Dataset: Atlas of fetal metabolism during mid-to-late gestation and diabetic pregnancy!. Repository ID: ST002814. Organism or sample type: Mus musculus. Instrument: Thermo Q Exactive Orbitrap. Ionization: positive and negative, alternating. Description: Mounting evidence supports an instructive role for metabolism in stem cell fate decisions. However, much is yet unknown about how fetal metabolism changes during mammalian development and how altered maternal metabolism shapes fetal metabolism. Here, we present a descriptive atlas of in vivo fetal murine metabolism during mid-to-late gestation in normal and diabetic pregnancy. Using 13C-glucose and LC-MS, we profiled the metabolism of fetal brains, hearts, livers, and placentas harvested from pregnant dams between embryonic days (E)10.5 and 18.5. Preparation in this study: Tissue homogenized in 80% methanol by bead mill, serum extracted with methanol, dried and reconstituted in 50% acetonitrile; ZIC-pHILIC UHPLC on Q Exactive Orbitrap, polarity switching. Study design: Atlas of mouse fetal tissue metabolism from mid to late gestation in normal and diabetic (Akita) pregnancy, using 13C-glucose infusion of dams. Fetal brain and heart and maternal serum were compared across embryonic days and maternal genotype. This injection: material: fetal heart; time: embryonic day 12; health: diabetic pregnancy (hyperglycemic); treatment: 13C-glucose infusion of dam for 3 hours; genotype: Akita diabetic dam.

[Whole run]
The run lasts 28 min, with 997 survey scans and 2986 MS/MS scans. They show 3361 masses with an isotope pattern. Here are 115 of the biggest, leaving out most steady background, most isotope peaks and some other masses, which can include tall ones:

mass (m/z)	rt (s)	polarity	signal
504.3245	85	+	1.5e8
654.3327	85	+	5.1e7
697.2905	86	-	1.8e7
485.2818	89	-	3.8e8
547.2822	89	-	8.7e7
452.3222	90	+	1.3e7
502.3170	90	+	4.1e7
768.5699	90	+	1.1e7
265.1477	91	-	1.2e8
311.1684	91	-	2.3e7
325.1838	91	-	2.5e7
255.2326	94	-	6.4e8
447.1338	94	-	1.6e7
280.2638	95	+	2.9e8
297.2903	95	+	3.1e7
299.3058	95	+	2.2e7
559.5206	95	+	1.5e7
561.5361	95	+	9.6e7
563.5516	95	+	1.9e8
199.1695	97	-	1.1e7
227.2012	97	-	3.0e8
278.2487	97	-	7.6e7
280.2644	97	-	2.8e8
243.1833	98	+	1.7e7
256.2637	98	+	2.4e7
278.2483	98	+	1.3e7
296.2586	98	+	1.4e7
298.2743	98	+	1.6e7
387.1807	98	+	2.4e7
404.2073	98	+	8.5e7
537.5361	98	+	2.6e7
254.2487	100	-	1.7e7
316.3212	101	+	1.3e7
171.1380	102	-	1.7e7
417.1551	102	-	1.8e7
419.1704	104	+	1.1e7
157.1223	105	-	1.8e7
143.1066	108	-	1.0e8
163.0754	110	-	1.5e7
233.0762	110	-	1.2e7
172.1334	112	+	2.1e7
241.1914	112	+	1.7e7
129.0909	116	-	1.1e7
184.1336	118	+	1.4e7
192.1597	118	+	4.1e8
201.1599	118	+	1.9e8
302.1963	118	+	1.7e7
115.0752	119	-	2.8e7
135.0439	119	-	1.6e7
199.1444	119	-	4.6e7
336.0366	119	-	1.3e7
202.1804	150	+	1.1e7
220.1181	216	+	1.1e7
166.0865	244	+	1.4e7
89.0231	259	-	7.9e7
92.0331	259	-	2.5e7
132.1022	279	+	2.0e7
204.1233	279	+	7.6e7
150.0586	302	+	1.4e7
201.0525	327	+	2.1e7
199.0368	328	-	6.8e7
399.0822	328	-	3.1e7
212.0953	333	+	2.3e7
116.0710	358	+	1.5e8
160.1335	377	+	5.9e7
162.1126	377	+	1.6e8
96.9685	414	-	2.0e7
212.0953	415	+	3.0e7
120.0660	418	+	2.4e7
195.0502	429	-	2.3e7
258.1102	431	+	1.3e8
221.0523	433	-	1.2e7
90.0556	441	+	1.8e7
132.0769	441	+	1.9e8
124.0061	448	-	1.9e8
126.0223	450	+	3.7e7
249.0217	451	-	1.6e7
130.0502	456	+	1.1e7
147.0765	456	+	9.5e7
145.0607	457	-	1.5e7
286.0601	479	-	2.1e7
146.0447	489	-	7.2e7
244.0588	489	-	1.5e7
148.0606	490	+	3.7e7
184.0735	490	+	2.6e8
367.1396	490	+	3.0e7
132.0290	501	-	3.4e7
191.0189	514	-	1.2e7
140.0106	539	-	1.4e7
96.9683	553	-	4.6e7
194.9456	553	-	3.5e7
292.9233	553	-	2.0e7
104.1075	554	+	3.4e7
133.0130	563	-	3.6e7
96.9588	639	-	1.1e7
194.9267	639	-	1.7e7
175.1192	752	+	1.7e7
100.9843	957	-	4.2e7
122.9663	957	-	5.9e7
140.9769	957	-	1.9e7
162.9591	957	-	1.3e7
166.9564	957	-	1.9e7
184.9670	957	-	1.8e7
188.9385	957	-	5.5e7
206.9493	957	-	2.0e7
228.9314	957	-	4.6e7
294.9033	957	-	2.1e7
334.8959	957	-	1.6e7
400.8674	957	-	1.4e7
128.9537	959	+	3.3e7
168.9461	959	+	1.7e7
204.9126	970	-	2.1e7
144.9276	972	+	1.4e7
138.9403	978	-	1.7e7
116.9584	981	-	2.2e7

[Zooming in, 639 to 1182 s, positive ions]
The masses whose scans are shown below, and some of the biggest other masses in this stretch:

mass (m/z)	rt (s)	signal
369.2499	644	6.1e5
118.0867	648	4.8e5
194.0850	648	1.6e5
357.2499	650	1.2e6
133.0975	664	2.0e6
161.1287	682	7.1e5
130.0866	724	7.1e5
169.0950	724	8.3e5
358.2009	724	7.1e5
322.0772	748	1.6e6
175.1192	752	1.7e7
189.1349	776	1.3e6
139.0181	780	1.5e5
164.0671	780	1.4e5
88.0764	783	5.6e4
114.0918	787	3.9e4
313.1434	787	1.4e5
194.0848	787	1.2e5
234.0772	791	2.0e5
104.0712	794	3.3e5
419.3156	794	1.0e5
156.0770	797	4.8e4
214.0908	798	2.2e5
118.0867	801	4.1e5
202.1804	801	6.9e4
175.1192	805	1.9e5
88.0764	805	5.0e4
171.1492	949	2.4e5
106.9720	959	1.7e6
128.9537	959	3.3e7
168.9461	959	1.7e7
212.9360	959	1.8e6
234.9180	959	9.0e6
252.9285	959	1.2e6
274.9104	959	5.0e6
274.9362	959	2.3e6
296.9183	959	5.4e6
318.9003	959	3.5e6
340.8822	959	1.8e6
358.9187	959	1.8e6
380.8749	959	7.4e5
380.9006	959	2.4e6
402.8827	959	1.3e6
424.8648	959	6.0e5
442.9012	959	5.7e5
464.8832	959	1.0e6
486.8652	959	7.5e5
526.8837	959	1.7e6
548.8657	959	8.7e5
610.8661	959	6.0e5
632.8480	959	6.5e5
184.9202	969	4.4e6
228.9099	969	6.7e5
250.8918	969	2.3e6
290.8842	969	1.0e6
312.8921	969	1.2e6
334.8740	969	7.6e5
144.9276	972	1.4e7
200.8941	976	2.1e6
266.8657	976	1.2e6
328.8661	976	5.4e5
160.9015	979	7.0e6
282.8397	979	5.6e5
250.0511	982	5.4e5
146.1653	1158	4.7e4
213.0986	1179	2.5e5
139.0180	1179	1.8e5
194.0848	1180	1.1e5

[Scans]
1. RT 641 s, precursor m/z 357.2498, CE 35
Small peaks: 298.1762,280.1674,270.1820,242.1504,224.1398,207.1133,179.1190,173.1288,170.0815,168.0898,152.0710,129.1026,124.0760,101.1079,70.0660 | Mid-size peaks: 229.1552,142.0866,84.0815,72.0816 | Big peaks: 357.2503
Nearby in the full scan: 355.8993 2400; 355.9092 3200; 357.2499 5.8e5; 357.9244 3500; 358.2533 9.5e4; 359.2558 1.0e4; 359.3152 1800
Tentative composition C17H33N4O4+. This spectrum alone may not be enough to confirm it.
Peaks:
70.0660 = C4H8N+
72.0816 = C4H10N+
84.0815 = C5H10N+
101.1079 = C5H13N2+
124.0760 = C7H10NO+
129.1026 = C6H13N2O+
142.0866 = C7H12NO2+
152.0710 = C8H10NO2+
170.0815 = C8H12NO3+
173.1288 = C8H17N2O2+
179.1190 = C10H15N2O+
224.1398 = C11H18N3O2+
229.1552 = C11H21N2O3+
242.1504 = C11H20N3O3+
270.1820 = C13H24N3O3+ loss of C4H9NO
280.1674 = C14H22N3O3+
298.1762 = C14H24N3O4+ loss of C3H9N
357.2503 = C17H33N4O4+ (precursor)

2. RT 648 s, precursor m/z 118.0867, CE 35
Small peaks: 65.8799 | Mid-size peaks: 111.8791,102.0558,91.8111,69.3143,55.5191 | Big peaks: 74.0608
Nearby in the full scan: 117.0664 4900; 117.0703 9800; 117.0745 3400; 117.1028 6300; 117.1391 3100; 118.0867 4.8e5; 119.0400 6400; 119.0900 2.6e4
The ion is C5H12NO2+.
Peaks:
74.0608 = C3H8NO+ loss of C2H4O
102.0558 = C4H8NO2+ loss of CH4

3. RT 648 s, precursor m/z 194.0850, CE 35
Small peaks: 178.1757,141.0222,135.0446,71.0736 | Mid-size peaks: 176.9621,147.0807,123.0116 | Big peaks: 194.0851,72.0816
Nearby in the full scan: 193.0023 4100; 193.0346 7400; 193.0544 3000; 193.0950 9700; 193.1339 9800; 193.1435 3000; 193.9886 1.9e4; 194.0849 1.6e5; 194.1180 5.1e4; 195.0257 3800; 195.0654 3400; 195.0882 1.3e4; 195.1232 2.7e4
Tentative composition C7H16NO3S+.
Peaks:
72.0816 = C4H10N+
123.0116 = C3H7O3S+ loss of C4H9N
194.0851 = C7H16NO3S+ (precursor)

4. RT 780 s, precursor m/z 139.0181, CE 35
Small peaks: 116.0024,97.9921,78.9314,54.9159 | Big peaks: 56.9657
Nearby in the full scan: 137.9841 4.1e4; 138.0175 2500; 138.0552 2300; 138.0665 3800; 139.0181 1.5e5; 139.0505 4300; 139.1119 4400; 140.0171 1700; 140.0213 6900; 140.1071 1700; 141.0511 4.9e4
Reads as calcium adduct ion (CaC4H7N2O+). A better scan would help confirm this.

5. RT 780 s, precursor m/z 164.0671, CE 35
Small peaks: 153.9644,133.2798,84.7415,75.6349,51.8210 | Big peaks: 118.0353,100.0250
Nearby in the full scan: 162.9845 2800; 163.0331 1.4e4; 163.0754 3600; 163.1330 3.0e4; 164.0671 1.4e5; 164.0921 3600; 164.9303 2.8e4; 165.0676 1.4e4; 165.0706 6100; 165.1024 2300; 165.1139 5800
Reads as magnesium adduct ion (MgC6H10N3O+). A better scan would help confirm this.

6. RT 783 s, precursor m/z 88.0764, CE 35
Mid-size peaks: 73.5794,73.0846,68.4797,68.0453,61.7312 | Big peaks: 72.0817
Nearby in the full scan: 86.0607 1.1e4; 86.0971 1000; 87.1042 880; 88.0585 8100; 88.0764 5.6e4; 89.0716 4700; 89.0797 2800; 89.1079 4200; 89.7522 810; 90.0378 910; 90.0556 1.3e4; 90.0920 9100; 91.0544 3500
The ion is C4H10NO+. A better scan would help confirm this.

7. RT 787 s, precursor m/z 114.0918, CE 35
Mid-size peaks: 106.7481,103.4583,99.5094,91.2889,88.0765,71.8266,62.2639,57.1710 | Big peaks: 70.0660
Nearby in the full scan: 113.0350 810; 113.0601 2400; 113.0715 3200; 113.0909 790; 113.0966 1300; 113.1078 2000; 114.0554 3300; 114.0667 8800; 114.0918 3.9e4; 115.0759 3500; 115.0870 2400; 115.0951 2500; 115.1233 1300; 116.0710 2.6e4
Ion C6H12NO+, likely [M+H]+ of C6H11NO; structure open.
Possible structures for C6H13NO2 [M+H-H2O]+ (probability):
4-(2-Hydroxyethyl)morpholine, OCCN1CCOCC1 16%
other 84%
Peaks:
70.0660 = C4H8N+ loss of C2H4O
88.0765 = C4H10NO+ loss of C2H2

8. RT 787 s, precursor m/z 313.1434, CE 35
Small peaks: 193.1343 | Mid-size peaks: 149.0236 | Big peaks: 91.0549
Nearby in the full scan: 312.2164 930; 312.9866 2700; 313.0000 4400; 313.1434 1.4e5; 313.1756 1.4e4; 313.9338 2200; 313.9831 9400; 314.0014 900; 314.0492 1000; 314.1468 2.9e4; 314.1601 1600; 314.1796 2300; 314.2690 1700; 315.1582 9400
[M+H]+ of C19H20O4; probably Benzyl butyl phthalate, CCCCOC(=O)c1ccccc1C(=O)OCc1ccccc1 or a near isomer.
Peaks:
91.0549 = C7H7+
149.0236 = C8H5O3+

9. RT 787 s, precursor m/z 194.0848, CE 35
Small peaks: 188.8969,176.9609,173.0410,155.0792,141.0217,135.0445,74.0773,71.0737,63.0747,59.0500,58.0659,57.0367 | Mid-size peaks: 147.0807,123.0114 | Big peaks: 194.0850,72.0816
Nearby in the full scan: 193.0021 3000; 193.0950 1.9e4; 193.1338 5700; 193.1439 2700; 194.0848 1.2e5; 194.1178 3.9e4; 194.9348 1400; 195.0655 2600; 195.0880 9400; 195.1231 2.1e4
Tentative composition C7H16NO3S+.
Peaks:
58.0659 = C3H8N+
59.0500 = C3H7O+
72.0816 = C4H10N+
123.0114 = C3H7O3S+ loss of C4H9N
194.0850 = C7H16NO3S+ (precursor)

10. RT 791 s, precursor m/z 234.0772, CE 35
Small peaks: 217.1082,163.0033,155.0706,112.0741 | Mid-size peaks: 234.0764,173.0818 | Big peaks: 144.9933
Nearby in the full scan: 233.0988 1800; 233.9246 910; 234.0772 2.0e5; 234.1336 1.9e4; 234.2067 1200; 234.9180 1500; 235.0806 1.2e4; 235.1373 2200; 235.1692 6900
Tentatively C[N+](C)(CCO)CCCS(=O)(=O)[O-] (C7H17NO4S, [M+Na]+). Class: Organic sulfonic acids and derivatives.
Possible structures for C7H17NO4S [M+Na]+ (probability):
C[N+](C)(CCO)CCCS(=O)(=O)[O-] 59%
other 41%
Peaks:
112.0741 = C4H11NNaO+
144.9933 = C3H6NaO3S+ loss of C4H11NO
163.0033 = C3H8NaO4S+ loss of C4H9N
234.0764 = C7H17NNaO4S+ (precursor)

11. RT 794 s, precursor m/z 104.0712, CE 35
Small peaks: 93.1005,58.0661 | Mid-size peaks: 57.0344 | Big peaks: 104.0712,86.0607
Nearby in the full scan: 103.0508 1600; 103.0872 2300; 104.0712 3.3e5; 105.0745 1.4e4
Tentatively 3-aminoisobutanoic acid, CC(CN)C(=O)O (C4H9NO2, [M+H]+).
Possible structures for C4H9NO2 [M+H]+ (probability):
3-aminoisobutanoic acid, CC(CN)C(=O)O 62%
other 38%
Peaks:
57.0344 = C3H5O+ loss of CH5NO
58.0661 = C3H8N+ loss of CH2O2
86.0607 = C4H8NO+ loss of H2O
104.0712 = C4H10NO2+ (precursor)

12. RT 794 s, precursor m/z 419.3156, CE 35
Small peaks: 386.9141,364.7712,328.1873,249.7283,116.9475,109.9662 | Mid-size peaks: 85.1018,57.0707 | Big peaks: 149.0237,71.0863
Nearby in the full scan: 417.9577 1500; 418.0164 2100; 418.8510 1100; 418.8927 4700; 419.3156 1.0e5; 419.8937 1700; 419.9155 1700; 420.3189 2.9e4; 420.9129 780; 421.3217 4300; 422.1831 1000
Ion C26H43O4+, likely [M+H]+ of C26H42O4; structure open.
Peaks:
57.0707 = C4H9+
71.0863 = C5H11+
85.1018 = C6H13+
149.0237 = C8H5O3+

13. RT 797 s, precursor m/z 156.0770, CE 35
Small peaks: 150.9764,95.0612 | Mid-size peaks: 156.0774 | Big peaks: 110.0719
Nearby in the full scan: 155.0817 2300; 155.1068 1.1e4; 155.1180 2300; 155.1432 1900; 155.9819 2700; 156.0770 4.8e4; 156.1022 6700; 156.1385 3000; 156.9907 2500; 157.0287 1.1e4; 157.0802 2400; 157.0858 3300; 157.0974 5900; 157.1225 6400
Ion C6H10N3O2+, likely [M+H]+ of C6H9N3O2; structure open.
Possible structures for C6H9N3O2 [M+H]+ (probability):
histidine, NC(Cc1c[nH]cn1)C(=O)O 34%
3-Imidazolyl-alanine, NC(Cc1ncc[nH]1)C(=O)O 8%
Cc1ncc(N)n1CC(=O)O (in silico) 5%
other 53%
Peaks:
95.0612 = C5H7N2+ loss of CH3NO2
110.0719 = C5H8N3+ loss of CH2O2
156.0774 = C6H10N3O2+ (precursor)

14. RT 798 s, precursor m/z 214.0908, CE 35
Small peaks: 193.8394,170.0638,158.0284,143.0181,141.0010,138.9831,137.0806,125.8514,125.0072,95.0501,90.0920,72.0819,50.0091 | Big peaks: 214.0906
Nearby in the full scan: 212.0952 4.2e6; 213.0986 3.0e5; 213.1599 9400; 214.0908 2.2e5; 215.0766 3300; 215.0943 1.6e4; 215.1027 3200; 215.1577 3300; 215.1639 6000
Tentative composition C7H18NO4S+. The selected precursor is its M+2 isotope peak.

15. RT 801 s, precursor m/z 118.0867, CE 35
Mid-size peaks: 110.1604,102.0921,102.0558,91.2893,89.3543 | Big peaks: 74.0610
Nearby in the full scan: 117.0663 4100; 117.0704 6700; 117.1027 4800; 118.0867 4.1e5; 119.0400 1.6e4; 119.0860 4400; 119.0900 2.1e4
The ion is C5H12NO2+.
Peaks:
74.0610 = C3H8NO+ loss of C2H4O
102.0558 = C4H8NO2+ loss of CH4

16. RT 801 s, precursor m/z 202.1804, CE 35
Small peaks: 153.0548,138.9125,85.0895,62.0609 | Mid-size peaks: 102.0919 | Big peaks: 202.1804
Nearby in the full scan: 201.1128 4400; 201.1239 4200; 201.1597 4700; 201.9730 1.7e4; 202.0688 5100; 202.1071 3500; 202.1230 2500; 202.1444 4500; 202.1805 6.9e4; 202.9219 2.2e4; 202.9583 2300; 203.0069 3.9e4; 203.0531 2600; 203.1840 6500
[M+H]+ of C11H23NO2, probably 4-Hydroxy-1-(2-hydroxyethyl)-2,2,6,6-tetramethylpiperidine, CC1(C)CC(O)CC(C)(C)N1CCO.
Possible structures for C11H23NO2 [M+H]+ (probability):
4-Hydroxy-1-(2-hydroxyethyl)-2,2,6,6-tetramethylpiperidine, CC1(C)CC(O)CC(C)(C)N1CCO 77%
other 23%
Peaks:
62.0609 = C2H8NO+
102.0919 = C5H12NO+
202.1804 = C11H24NO2+ (precursor)

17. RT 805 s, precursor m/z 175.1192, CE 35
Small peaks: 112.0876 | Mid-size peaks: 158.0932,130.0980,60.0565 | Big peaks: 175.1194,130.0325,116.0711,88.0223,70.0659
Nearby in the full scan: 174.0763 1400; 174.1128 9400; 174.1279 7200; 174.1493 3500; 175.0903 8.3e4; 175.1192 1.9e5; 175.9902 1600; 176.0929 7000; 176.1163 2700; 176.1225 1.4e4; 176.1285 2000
[M+H]+ of C6H14N4O2, probably Arginine, NC(N)=NCCCC(N)C(=O)O.
Possible structures for C6H14N4O2 [M+H]+ (probability):
Arginine, NC(N)=NCCCC(N)C(=O)O 89%
other 11%
Peaks:
70.0659 = C4H8N+
112.0876 = C5H10N3+ loss of CH5NO2
116.0711 = C5H10NO2+ (piece *CCCC(N)C(=O)O)
130.0980 = C5H12N3O+ loss of CH3NO
158.0932 = C6H12N3O2+ loss of NH3
175.1194 = C6H15N4O2+ (precursor)

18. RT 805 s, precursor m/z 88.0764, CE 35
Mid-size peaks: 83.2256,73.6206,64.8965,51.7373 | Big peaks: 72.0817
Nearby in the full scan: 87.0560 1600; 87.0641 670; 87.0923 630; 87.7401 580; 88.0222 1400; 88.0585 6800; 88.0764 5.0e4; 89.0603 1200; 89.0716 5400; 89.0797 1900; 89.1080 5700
Tentative composition C4H10NO+.

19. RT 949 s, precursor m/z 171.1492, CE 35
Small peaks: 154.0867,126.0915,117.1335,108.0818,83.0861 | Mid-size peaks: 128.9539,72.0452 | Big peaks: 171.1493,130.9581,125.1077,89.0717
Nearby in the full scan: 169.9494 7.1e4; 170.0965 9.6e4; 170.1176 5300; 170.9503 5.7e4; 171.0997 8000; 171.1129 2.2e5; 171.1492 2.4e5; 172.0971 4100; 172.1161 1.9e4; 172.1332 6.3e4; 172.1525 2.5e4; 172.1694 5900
The ion is C9H19N2O+.
Peaks:
72.0452 = C3H6NO+ loss of C6H13N
83.0861 = C6H11+ loss of C3H8N2O
89.0717 = C3H9N2O+ loss of C6H10
108.0818 = C7H10N+
125.1077 = C7H13N2+ loss of C2H6O
126.0915 = C7H12NO+ loss of C2H7N
171.1493 = C9H19N2O+ (precursor)

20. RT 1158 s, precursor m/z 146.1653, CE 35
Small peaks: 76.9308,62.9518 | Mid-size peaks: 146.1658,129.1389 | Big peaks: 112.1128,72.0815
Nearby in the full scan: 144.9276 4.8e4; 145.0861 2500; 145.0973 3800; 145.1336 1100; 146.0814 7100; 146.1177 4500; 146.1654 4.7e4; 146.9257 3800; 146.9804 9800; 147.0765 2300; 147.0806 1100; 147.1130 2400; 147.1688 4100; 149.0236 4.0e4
Ion C7H20N3+, likely [M+H]+ of C7H19N3; structure open.
Possible structures for C7H19N3 [M+H]+ (probability):
spermidine, NCCCCNCCCN 44%
1-N-(3-aminopropyl)-2-methylpropane-1,2-diamine, CC(C)(N)CNCCCN 7%
N'-(3-aminopropyl)-2-methylpropane-1,3-diamine, CC(CN)CNCCCN 4%
other 45%
Peaks:
72.0815 = C4H10N+ loss of C3H10N2
129.1389 = C7H17N2+ loss of NH3
146.1658 = C7H20N3+ (precursor)

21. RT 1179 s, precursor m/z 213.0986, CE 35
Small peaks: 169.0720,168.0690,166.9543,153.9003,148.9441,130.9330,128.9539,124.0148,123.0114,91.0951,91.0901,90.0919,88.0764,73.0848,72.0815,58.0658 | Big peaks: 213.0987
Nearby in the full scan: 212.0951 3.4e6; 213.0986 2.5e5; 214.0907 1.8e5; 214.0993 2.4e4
The ion is C7H18NO4S+. The selected precursor is its M+1 isotope peak.

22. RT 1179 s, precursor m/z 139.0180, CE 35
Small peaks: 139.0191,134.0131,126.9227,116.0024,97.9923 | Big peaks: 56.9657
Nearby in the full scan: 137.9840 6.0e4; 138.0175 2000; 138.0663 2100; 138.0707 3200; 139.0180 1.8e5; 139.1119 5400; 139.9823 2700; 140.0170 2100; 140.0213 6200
Reads as calcium adduct ion (CaC4H7N2O+). A better scan would help confirm this.

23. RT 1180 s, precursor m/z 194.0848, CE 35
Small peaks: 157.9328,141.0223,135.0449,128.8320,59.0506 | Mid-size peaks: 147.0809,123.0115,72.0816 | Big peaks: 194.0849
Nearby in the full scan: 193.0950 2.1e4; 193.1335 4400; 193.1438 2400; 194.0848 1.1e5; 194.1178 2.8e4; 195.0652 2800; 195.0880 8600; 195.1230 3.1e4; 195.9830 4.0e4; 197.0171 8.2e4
Tentative composition C7H16NO3S+.
Peaks:
72.0816 = C4H10N+
123.0115 = C3H7O3S+ loss of C4H9N
194.0849 = C7H16NO3S+ (precursor)

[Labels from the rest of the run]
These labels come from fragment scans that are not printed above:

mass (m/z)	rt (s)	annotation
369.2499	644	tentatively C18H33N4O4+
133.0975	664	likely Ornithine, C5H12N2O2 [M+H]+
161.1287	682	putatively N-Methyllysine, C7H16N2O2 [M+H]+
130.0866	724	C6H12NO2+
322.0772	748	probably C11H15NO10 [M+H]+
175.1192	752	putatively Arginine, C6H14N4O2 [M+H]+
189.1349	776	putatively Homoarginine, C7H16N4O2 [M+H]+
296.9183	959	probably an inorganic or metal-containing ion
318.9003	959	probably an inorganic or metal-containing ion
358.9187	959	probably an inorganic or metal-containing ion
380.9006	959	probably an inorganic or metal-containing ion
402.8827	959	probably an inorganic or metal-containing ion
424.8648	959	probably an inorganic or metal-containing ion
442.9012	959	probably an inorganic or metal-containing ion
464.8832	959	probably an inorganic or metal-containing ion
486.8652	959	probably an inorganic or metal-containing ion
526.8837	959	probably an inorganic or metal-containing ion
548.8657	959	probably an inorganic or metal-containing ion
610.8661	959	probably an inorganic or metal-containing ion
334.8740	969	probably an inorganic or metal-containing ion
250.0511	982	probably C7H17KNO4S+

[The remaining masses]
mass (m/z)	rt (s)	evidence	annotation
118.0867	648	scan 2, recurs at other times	C5H12NO2+ (perhaps background, or a peak's tail)
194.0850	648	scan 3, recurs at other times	tentatively C7H16NO3S+ (perhaps background, or a peak's tail)
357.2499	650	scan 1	tentatively C17H33N4O4+
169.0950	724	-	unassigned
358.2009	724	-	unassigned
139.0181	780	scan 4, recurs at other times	probably a calcium adduct ion (perhaps background, or a peak's tail)
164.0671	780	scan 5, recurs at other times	probably a magnesium adduct ion (perhaps background, or a peak's tail)
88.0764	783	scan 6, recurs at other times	probably C4H10NO+ (perhaps background, or a peak's tail)
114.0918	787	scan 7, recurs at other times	probably C6H11NO [M+H]+ (perhaps background, or a peak's tail)
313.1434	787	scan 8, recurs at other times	likely Benzyl butyl phthalate or an isomer, C19H20O4 [M+H]+, usually a lab contaminant (perhaps background, or a peak's tail)
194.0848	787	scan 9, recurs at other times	tentatively C7H16NO3S+ (perhaps background, or a peak's tail)
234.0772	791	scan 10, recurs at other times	tentatively C[N+](C)(CCO)CCCS(=O)(=O)[O-], C7H17NO4S [M+Na]+, usually a lab contaminant (perhaps background, or a peak's tail)
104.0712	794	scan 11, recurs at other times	tentatively 3-aminoisobutanoic acid, C4H9NO2 [M+H]+ (perhaps background, or a peak's tail)
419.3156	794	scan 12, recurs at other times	probably C26H42O4 [M+H]+ (perhaps background, or a peak's tail)
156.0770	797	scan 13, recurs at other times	probably C6H9N3O2 [M+H]+ (perhaps background, or a peak's tail)
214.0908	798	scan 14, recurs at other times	perhaps an isotope peak of C7H18NO4S+ (perhaps background, or a peak's tail)
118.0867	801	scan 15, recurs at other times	C5H12NO2+ (perhaps background, or a peak's tail)
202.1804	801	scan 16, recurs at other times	likely 4-Hydroxy-1-(2-hydroxyethyl)-2,2,6,6-tetramethylpiperidine, C11H23NO2 [M+H]+, usually a lab contaminant (perhaps background, or a peak's tail)
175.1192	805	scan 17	likely Arginine, C6H14N4O2 [M+H]+
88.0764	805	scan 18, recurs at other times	tentatively C4H10NO+ (perhaps background, or a peak's tail)
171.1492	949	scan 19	C9H19N2O+
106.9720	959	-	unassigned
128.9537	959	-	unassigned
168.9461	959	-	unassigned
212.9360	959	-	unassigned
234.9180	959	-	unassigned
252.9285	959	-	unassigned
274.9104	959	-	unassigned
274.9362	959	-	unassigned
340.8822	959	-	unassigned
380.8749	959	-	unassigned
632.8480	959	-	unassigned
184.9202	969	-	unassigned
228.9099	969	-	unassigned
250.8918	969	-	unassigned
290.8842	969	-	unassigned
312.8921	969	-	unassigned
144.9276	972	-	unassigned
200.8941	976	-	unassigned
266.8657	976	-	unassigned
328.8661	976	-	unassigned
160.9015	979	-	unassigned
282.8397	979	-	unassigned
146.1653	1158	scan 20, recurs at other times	probably C7H19N3 [M+H]+ (perhaps background, or a peak's tail)
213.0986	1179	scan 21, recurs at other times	perhaps an isotope peak of C7H18NO4S+ (perhaps background, or a peak's tail)
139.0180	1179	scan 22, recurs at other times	probably a calcium adduct ion (perhaps background, or a peak's tail)
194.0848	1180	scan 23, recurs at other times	tentatively C7H16NO3S+ (perhaps background, or a peak's tail)